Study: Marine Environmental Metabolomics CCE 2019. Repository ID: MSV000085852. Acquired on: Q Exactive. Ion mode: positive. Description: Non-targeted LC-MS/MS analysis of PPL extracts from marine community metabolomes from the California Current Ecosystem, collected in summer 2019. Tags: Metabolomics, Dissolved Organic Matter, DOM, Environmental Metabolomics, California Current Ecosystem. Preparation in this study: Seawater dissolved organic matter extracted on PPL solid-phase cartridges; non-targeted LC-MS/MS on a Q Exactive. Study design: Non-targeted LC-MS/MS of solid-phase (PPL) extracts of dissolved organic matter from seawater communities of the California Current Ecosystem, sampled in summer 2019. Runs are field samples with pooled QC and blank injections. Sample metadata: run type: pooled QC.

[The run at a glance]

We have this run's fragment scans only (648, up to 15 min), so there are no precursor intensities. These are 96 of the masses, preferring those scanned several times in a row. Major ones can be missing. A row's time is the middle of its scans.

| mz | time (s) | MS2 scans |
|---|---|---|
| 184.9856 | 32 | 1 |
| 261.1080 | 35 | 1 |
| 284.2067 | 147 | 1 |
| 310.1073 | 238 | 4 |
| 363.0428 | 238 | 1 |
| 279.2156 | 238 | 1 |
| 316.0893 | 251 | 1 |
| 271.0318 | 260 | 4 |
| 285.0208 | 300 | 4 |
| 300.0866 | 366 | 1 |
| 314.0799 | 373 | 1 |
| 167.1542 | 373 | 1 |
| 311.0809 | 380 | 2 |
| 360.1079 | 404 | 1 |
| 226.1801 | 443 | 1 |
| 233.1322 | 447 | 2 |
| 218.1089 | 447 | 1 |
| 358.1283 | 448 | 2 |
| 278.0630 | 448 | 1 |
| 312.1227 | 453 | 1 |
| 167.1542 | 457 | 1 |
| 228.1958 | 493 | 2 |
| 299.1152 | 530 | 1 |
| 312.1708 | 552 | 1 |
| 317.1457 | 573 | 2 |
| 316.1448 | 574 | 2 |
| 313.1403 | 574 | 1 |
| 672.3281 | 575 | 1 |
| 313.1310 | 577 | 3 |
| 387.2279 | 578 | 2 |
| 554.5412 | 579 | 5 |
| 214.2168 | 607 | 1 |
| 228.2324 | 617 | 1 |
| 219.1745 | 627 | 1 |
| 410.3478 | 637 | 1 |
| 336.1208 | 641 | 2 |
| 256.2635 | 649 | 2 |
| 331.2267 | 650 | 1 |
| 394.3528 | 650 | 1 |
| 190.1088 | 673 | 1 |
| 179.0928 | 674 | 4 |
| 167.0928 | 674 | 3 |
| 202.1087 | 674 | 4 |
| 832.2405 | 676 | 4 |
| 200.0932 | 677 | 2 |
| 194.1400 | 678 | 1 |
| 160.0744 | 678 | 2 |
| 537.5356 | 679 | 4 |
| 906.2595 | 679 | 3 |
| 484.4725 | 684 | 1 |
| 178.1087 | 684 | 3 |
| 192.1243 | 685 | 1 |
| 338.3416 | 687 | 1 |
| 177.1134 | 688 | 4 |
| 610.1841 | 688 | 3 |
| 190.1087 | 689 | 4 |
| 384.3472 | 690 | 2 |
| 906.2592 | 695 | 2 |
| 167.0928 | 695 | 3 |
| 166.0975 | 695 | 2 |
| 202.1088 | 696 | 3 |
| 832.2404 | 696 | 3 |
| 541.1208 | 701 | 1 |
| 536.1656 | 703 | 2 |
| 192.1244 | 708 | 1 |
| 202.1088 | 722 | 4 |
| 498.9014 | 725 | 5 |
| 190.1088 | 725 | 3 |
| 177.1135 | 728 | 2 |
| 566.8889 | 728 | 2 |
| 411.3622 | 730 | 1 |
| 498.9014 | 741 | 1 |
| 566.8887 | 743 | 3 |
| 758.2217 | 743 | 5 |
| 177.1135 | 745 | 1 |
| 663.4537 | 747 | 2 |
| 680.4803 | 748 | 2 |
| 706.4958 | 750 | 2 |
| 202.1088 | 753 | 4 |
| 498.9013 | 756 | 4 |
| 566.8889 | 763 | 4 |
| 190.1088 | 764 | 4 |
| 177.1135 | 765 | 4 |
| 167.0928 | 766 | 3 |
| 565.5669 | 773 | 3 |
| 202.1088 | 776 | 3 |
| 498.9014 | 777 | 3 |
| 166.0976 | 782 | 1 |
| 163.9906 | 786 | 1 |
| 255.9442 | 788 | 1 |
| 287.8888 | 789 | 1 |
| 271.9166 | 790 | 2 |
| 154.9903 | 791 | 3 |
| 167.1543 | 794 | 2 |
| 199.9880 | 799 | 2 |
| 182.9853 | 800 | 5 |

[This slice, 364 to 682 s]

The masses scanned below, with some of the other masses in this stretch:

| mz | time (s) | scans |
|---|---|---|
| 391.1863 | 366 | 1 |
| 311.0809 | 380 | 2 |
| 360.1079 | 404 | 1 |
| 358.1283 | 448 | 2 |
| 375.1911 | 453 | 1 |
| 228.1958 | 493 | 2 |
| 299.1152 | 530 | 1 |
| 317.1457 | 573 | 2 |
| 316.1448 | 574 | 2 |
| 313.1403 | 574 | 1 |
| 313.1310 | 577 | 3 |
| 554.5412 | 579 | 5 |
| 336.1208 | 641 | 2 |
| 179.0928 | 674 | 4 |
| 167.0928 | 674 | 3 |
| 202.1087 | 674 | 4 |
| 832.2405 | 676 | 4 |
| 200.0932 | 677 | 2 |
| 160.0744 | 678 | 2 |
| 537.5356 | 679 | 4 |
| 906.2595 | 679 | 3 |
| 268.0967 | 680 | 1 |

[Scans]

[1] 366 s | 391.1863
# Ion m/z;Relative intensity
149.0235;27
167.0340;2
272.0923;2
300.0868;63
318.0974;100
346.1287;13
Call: Ranked ion formulas (unconfirmed): C20H27N2O6+, score 0.45. Neutral losses: C2H7N to 346.1287.

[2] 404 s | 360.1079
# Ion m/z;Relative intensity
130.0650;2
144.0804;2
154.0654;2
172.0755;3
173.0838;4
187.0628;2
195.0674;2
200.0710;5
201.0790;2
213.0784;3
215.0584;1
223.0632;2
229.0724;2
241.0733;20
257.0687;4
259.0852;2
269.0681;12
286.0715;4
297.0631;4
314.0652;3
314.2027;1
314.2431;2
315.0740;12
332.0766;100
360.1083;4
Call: Ranked ion formulas (unconfirmed): C18H18NO7+, score 0.86. The first would be C18H17NO7 as [M+H]+. Under C18H18NO7+: assigned product ions: 332.0766 C16H14NO7+, 286.0715 C15H12NO5+, 200.0710 C12H10NO2+. Neutral losses: C2H4 to 332.0766.

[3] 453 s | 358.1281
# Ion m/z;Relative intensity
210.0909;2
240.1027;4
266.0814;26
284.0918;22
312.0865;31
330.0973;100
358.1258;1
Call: C19H20NO6+; most likely C19H19NO6 as [M+H]+. No structure assigned.
Peaks: 266.0814 = C16H12NO3+ (loss of C3H8O3); 284.0918 = C16H14NO4+ (loss of C3H6O2); 312.0865 = C17H14NO5+ (loss of C2H6O); 330.0973 = C17H16NO6+ (loss of C2H4); 358.1258 = C19H20NO6+ precursor
Possible structures for C19H19NO6 [M+H]+ (probability): CCOC(=O)c1cn2c(cc1=O)-c1cc3c(cc1CC2)OCC(O)CO3, p=0.10; none of these, p=0.90

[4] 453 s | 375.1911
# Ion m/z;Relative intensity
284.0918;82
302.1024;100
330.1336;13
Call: Tentative composition C20H27N2O5+.
Peaks: 302.1024 = C16H16NO5+ (loss of C4H11N); 330.1336 = C18H20NO5+ (loss of C2H7N)
Possible structures for C20H23NO5 [M+NH4]+ (probability): CCOC(=O)c1c(C)nc(C)c(C(=O)OCC)c1-c1ccc(OC)cc1, p=0.15; none of these, p=0.85

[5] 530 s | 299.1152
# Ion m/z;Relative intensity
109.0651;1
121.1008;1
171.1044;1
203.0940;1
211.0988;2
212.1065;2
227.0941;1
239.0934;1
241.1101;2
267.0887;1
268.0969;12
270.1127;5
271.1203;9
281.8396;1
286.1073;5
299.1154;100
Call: Neutral losses: CO to 271.1203, CH4O to 267.0887. Low-mass fragments fit 109.0651 C7H9O+.

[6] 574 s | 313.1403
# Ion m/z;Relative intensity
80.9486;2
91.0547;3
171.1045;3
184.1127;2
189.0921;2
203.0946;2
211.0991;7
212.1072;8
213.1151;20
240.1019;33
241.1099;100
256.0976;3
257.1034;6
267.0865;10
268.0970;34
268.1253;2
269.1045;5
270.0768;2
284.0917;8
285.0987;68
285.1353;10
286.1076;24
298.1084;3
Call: Likely metal adduct ion.

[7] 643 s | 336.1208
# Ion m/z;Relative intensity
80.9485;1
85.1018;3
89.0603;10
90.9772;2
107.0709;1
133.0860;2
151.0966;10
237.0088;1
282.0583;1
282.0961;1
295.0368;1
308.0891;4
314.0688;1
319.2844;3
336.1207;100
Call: Tentative composition C18H19NNaO4+.

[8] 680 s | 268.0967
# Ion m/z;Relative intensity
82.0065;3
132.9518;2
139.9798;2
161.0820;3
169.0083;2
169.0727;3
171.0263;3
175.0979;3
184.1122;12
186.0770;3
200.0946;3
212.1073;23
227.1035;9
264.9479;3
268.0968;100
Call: The ion is C16H14NO3+. A better scan would help confirm this.

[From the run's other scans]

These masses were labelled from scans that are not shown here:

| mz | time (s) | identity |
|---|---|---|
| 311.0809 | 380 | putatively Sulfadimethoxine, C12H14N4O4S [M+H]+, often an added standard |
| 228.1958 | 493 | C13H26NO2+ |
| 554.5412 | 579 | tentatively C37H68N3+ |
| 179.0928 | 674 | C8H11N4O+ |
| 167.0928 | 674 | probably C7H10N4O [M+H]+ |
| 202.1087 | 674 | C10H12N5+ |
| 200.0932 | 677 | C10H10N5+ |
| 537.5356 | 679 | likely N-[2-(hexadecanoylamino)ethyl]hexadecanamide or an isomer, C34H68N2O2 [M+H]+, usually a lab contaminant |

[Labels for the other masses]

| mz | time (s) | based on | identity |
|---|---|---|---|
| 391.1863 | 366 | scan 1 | unknown |
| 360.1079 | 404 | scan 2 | unknown |
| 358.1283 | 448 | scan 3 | probably C19H19NO6 [M+H]+ |
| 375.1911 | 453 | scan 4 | tentatively C20H27N2O5+ |
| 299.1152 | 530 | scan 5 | unknown |
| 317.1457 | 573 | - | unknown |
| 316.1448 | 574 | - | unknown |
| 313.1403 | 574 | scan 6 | probably a metal adduct ion |
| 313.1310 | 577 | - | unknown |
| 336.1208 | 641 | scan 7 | tentatively C18H19NNaO4+ |
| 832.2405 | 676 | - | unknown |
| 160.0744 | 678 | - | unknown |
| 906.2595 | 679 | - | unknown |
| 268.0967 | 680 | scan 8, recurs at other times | probably C16H14NO3+ (perhaps background, or a peak's tail) |